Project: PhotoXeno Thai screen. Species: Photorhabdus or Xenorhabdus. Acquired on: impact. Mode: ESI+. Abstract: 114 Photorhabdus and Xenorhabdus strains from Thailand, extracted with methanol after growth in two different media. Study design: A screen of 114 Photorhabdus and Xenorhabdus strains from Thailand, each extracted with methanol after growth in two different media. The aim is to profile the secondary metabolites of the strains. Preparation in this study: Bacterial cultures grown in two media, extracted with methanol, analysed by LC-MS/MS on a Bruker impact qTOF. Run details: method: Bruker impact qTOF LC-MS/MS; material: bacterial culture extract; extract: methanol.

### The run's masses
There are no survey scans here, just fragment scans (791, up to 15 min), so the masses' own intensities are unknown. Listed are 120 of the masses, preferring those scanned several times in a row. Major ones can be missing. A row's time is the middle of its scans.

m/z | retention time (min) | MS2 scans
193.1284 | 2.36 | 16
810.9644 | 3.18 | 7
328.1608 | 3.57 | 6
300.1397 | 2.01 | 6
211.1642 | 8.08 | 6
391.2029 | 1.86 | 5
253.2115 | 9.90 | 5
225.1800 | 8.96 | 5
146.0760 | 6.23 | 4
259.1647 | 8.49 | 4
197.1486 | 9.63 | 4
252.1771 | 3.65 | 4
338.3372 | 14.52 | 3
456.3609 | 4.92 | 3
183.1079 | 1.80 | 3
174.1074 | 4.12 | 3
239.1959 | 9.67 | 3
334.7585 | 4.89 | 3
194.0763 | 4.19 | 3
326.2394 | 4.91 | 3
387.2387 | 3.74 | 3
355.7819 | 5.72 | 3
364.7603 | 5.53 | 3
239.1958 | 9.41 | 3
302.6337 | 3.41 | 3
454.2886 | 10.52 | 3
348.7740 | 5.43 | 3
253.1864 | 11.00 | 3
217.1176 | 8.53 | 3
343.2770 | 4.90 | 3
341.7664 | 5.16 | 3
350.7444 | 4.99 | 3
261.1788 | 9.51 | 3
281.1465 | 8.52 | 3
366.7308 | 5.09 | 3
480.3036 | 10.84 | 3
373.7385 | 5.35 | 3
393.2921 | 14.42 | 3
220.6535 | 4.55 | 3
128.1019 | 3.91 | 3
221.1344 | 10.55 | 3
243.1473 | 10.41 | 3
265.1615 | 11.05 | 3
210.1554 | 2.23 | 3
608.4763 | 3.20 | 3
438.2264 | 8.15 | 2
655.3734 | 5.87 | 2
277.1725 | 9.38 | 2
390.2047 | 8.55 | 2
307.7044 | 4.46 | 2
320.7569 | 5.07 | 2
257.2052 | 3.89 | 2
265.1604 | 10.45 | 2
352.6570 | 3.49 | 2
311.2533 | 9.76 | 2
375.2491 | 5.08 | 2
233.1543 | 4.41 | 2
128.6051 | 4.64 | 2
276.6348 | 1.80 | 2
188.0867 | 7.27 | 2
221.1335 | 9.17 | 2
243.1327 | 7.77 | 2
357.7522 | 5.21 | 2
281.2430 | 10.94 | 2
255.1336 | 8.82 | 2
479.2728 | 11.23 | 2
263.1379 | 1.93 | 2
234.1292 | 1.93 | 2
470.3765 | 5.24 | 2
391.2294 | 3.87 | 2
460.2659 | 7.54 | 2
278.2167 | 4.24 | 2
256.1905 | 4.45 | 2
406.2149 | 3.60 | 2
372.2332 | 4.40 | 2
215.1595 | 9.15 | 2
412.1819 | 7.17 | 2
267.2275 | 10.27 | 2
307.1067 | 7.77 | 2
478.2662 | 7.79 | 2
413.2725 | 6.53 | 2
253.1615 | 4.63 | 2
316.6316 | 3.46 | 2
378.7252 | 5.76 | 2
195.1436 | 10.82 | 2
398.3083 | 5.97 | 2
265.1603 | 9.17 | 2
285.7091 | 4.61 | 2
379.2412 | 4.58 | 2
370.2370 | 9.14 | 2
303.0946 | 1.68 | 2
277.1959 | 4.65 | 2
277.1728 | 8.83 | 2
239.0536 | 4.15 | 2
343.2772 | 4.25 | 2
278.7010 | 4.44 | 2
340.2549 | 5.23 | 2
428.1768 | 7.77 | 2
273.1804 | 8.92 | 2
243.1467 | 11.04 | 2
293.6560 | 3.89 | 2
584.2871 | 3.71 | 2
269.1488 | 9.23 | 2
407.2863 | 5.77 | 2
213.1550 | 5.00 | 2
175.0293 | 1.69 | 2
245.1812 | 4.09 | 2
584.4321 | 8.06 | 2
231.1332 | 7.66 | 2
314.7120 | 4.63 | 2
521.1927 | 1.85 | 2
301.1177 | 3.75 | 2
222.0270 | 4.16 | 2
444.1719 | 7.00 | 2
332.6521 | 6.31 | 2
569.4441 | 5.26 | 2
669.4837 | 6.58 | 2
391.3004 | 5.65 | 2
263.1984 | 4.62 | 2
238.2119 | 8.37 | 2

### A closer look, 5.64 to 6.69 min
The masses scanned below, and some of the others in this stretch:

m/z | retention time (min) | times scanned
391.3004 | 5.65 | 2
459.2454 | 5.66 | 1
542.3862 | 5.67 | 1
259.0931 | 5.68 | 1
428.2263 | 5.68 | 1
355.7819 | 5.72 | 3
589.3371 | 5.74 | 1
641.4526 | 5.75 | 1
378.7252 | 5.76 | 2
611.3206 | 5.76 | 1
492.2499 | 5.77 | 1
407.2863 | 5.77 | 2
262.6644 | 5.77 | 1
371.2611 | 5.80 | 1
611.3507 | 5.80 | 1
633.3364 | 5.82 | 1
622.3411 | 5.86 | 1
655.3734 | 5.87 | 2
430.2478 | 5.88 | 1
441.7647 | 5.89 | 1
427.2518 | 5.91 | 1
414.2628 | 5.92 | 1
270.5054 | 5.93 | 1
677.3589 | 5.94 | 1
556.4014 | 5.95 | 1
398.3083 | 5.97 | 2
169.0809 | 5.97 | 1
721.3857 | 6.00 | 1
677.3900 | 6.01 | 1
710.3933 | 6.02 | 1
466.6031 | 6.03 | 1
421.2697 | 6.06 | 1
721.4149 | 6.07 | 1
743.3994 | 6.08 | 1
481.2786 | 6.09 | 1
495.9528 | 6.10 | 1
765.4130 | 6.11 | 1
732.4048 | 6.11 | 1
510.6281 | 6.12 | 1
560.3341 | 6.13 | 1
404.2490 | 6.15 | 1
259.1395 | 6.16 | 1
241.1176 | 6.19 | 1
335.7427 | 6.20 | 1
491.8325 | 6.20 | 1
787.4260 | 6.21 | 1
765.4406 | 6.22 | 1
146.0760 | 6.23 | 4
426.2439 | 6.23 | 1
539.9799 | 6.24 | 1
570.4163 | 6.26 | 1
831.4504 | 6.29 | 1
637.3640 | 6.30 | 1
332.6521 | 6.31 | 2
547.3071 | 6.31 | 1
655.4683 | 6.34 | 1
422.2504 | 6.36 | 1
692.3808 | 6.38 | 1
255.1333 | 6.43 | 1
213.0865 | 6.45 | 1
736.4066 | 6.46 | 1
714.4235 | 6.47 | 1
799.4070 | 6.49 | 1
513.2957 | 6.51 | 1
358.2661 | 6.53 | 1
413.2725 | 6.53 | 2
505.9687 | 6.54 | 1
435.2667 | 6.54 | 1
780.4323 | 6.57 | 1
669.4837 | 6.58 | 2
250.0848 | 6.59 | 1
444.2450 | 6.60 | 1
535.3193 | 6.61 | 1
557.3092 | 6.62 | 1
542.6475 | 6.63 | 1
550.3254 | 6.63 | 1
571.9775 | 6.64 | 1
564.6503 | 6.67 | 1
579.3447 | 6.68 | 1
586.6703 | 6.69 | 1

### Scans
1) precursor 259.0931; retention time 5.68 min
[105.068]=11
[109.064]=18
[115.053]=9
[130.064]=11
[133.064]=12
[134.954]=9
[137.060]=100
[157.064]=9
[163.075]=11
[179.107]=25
Best ion formula, uncertain: C15H15O4+.
Fragment ions:
105.068 C8H9+
109.064 C7H9O+
115.053 C9H7+
133.064 C9H9O+
137.060 C8H9O2+
157.064 C11H9O+
163.075 C10H11O2+
Structure candidates for C15H14O4 [M+H]+, most likely first:
2,2-bis(4-hydroxyphenyl)propanoic acid, CC(C(=O)O)(c1ccc(O)cc1)c1ccc(O)cc1 0.10
something else 0.90

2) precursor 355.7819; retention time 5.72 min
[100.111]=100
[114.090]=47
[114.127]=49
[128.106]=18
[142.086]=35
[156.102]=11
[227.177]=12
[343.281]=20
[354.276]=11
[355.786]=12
Small ions: 114.127 C7H16N+, 100.111 C6H14N+. No confident formula. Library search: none.

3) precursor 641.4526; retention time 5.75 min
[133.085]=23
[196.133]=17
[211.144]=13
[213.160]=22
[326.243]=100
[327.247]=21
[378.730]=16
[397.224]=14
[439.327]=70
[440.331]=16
Best ion formula, uncertain: C32H61N6O7+.
Fragment ions:
196.133 C11H18NO2+
211.144 C11H19N2O2+
213.160 C11H21N2O2+
397.224 C21H33O7+
439.327 C23H43N4O4+

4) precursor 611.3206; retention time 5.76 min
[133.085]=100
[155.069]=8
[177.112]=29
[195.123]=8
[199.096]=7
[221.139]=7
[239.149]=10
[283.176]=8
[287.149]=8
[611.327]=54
Formula candidates: C28H51O14+ 0.21; C35H47O9+ 0.18. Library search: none.

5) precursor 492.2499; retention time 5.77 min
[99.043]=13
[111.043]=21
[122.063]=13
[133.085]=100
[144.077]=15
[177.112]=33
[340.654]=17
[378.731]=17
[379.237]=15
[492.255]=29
Formula candidates: C26H39NO6P+ 0.11. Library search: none.

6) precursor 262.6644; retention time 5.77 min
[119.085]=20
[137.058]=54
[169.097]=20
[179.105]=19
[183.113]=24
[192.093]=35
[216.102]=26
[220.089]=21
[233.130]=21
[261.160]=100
No confident formula. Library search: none.

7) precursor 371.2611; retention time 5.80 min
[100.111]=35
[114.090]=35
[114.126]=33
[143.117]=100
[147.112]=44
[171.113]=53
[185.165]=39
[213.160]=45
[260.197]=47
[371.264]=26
Small ions: 114.126 C7H16N+, 100.111 C6H14N+. No confident formula. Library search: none.

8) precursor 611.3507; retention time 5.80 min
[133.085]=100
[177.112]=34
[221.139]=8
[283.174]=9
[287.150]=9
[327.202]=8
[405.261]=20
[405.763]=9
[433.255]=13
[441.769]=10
Formula candidates: C36H51O8+ 0.12. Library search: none.

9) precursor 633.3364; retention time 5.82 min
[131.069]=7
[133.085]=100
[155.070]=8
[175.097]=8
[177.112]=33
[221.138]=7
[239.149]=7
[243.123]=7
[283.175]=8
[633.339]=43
Formula candidates: C38H49O8+ 0.19. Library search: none.

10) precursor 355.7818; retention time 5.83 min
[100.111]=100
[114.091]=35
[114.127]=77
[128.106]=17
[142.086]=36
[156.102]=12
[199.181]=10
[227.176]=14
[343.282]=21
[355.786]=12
Small ions: 114.127 C7H16N+, 100.111 C6H14N+. No confident formula. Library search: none.

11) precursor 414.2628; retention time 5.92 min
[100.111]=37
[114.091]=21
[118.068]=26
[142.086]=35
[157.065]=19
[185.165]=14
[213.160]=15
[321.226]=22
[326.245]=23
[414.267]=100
Small ions: 100.111 C6H14N+. No confident formula. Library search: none.

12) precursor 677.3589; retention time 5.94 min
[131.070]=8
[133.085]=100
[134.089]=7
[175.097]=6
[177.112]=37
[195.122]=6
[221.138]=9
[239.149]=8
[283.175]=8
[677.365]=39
Formula candidates: C40H53O9+ 0.10. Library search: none.

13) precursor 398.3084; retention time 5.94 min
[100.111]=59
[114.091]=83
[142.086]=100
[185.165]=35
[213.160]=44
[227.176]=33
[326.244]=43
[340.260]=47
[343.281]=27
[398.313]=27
Small ions: 100.111 C6H14N+. No confident formula. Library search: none.

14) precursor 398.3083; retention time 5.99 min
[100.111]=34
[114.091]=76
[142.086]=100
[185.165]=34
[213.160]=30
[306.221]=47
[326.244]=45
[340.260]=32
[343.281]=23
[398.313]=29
Small ions: 100.111 C6H14N+. No confident formula. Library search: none.

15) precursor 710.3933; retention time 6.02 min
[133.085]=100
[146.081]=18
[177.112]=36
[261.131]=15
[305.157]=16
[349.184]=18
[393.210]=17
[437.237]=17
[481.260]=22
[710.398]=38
Formula candidates: C33H60NO15+ 0.17. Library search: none.

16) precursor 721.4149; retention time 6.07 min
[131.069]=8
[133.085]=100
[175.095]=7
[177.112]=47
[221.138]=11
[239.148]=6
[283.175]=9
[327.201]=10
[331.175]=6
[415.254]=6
Formula candidates: C39H61O12+ 0.14; C32H65O17+ 0.11. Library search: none.

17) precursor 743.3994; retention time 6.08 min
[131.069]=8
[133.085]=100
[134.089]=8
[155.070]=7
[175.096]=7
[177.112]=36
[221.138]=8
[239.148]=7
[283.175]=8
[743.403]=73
Formula candidates: C41H59O12+ 0.13. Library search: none.

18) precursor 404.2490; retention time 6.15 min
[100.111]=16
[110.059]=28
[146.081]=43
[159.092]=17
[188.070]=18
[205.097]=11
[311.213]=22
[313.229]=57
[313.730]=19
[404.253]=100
Small ions: 100.111 C6H14N+. No confident formula. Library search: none.

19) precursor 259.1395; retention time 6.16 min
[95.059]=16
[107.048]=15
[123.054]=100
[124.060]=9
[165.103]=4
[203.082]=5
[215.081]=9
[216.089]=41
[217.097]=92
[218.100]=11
Tentatively lumizinone A, CC(C)Cc1ncc(Cc2ccc(O)cc2)[nH]c1=O (C15H18N2O2, [M+H]+). A better scan would help confirm this.
Fragment ions:
95.059 C5H7N2+
107.048 C7H7O+
123.054 C6H7N2O+
165.103 C9H13N2O+
203.082 C11H11N2O2+
215.081 C12H11N2O2+
217.097 C12H13N2O2+
Structure candidates for C15H18N2O2 [M+H]+, most likely first:
lumizinone A, CC(C)Cc1ncc(Cc2ccc(O)cc2)[nH]c1=O 0.69
something else 0.31

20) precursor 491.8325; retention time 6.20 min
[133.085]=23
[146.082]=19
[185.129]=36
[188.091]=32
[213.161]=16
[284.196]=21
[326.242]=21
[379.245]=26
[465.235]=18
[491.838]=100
No confident formula. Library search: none.

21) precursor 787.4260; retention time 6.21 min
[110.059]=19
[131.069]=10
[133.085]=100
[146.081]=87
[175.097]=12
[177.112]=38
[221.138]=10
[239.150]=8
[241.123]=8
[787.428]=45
Best ion formula, uncertain: C36H67O18+. A better scan would help confirm this.
Fragment ions:
131.069 C6H11O3+
133.085 C6H13O3+
175.097 C8H15O4+
177.112 C8H17O4+
221.138 C10H21O5+
239.150 C10H23O6+
241.123 C16H17O2+
787.428 C36H67O18+ (precursor)

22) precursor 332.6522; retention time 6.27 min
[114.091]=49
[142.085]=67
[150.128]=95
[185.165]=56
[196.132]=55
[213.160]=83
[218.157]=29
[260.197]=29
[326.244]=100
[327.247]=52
No confident formula. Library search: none.

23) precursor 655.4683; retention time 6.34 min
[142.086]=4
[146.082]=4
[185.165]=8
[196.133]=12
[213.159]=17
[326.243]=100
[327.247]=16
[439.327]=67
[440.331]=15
Likely formula C33H62N6O7 ([M+H]+, ion C33H63N6O7+). Class: Carboxylic acids and derivatives.
Fragment ions:
142.086 C7H12NO2+
146.082 C6H12NO3+
185.165 C10H21N2O+
196.133 C11H18NO2+
213.159 C11H21N2O2+
439.327 C23H43N4O4+

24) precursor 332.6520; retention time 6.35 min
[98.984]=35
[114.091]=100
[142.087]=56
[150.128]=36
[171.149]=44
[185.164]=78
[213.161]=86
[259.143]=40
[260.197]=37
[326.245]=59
No confident formula. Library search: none.

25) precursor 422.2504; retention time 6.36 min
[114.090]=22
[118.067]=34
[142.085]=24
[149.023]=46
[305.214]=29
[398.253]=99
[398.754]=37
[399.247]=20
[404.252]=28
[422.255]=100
No confident formula. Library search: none.

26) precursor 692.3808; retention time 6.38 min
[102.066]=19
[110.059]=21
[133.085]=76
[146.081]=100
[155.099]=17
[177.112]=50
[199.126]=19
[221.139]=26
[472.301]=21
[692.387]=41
Best ion formula, uncertain: C33H58NO14+.
Fragment ions:
110.059 C6H8NO+
133.085 C6H13O3+
146.081 C6H12NO3+
177.112 C8H17O4+
221.139 C10H21O5+
692.387 C33H58NO14+ (precursor)

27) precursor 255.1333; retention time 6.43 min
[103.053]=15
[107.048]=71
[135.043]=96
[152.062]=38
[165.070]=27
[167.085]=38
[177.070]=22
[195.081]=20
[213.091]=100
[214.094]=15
Formula candidates: C17H19O2+ 0.40. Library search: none.

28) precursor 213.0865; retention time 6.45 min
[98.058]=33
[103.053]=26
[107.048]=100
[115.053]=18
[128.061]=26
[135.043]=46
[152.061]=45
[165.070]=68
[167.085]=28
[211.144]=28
Ion formula C14H13O2+; adduct and structure open.
Fragment ions:
103.053 C8H7+
107.048 C7H7O+
115.053 C9H7+
135.043 C8H7O2+
165.070 C13H9+
167.085 C13H11+

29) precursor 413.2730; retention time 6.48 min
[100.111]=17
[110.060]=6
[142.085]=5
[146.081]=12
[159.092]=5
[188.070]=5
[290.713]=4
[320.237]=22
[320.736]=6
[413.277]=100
Small ions: 100.111 C6H14N+. No confident formula. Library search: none.

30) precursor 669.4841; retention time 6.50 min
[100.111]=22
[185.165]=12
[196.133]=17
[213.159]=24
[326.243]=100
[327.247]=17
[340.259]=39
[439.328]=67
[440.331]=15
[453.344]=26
Likely formula C34H64N6O7 ([M+H]+, ion C34H65N6O7+). Class: Carboxylic acids and derivatives.
Fragment ions:
100.111 C6H14N+
185.165 C10H21N2O+
196.133 C11H18NO2+
213.159 C11H21N2O2+
439.328 C23H43N4O4+
453.344 C24H45N4O4+

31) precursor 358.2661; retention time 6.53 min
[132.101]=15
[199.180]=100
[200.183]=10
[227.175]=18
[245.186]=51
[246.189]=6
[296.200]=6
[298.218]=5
Likely formula C18H35N3O4 ([M+H]+, ion C18H36N3O4+).
Fragment ions:
132.101 C6H14NO2+
199.180 C11H23N2O+
227.175 C12H23N2O2+
Structure candidates for C18H35N3O4 [M+H]+, most likely first:
Leu-leu-leu, CC(C)CC(N)C(=O)NC(CC(C)C)C(=O)NC(CC(C)C)C(=O)O 0.17
Ile-Ile-Ile, CCC(C)C(N)C(=O)NC(C(=O)NC(C(=O)O)C(C)CC)C(C)CC 0.03
something else 0.80

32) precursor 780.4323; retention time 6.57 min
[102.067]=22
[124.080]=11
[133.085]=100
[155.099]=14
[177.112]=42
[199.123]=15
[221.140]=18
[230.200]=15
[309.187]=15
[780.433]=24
Best ion formula, uncertain: C37H66NO16+.
Fragment ions:
133.085 C6H13O3+
177.112 C8H17O4+
309.187 C14H29O7+
780.433 C37H66NO16+ (precursor)
Structure candidates for C37H65NO16 [M+H]+, most likely first:
CCOC(=O)CCOCCOCCOCCOCCOCCOCCOCCOCCOCCOCCOCCOCCOc1ccc(NC(C)=O)cc1 0.10
CCCCCCC(=O)OCCOCCOCCOCCOCCOCCOCCOCCOCCOCCOCCOCCOc1ccc([N+](=O)[O-])cc1 0.07
something else 0.83

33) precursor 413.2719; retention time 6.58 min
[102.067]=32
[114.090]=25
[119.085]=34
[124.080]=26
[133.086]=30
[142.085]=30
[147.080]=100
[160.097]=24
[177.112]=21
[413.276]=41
No confident formula. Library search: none.

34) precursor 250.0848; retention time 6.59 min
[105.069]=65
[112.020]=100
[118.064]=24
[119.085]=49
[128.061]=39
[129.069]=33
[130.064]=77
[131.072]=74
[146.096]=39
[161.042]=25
Best ion formula, uncertain: C13H16NO2S+. A better scan would help confirm this.
Fragment ions:
105.069 C8H9+
112.020 C5H6NS+
118.064 C8H8N+
119.085 C9H11+
129.069 C10H9+
130.064 C9H8N+
146.096 C10H12N+
161.042 C10H9S+

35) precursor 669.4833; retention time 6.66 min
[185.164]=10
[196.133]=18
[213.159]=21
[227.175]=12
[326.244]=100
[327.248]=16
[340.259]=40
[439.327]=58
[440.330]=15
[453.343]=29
Likely formula C34H64N6O7 ([M+H]+, ion C34H65N6O7+). Class: Carboxylic acids and derivatives.
Fragment ions:
185.164 C10H21N2O+
196.133 C11H18NO2+
213.159 C11H21N2O2+
439.327 C23H43N4O4+
453.343 C24H45N4O4+

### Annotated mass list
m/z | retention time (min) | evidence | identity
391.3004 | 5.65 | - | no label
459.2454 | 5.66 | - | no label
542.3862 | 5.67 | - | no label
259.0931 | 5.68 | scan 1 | tentatively C15H15O4+
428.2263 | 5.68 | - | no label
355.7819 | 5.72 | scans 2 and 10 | no label
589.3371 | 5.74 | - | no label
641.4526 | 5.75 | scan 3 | tentatively C32H61N6O7+
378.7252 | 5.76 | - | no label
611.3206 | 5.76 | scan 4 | no label
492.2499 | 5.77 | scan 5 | no label
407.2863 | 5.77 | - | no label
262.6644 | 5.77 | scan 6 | no label
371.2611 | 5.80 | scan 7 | no label
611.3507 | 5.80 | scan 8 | no label
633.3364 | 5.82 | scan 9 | no label
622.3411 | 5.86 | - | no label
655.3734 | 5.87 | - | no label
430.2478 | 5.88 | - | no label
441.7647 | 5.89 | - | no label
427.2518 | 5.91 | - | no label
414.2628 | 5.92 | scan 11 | no label
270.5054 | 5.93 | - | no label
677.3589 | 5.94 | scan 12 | no label
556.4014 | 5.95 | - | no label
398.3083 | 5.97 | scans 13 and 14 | no label
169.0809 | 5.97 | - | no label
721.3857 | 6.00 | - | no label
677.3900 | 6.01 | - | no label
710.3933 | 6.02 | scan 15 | no label
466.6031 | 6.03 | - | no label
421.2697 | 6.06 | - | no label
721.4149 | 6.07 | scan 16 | no label
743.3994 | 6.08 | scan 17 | no label
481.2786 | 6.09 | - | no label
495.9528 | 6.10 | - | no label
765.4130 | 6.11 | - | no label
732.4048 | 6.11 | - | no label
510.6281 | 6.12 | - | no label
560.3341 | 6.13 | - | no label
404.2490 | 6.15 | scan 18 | no label
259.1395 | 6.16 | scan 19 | tentatively lumizinone A, C15H18N2O2 [M+H]+
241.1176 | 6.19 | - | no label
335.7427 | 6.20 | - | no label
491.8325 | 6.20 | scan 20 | no label
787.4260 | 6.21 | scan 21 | tentatively C36H67O18+
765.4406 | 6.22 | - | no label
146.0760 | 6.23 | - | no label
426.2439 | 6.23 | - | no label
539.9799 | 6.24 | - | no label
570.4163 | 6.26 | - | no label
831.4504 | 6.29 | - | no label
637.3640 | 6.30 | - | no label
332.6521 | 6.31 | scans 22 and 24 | no label
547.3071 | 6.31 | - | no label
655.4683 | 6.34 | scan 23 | probably C33H62N6O7 [M+H]+
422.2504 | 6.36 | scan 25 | no label
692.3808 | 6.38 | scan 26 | tentatively C33H58NO14+
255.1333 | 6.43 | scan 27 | no label
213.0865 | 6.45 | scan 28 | C14H13O2+
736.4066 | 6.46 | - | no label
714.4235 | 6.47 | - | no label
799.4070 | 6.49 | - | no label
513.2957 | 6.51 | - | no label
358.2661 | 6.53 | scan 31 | probably C18H35N3O4 [M+H]+
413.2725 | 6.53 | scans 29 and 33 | no label
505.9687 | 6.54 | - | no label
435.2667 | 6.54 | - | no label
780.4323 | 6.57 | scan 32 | tentatively C37H66NO16+
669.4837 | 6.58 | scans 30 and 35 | probably C34H64N6O7 [M+H]+
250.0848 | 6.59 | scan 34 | tentatively C13H16NO2S+
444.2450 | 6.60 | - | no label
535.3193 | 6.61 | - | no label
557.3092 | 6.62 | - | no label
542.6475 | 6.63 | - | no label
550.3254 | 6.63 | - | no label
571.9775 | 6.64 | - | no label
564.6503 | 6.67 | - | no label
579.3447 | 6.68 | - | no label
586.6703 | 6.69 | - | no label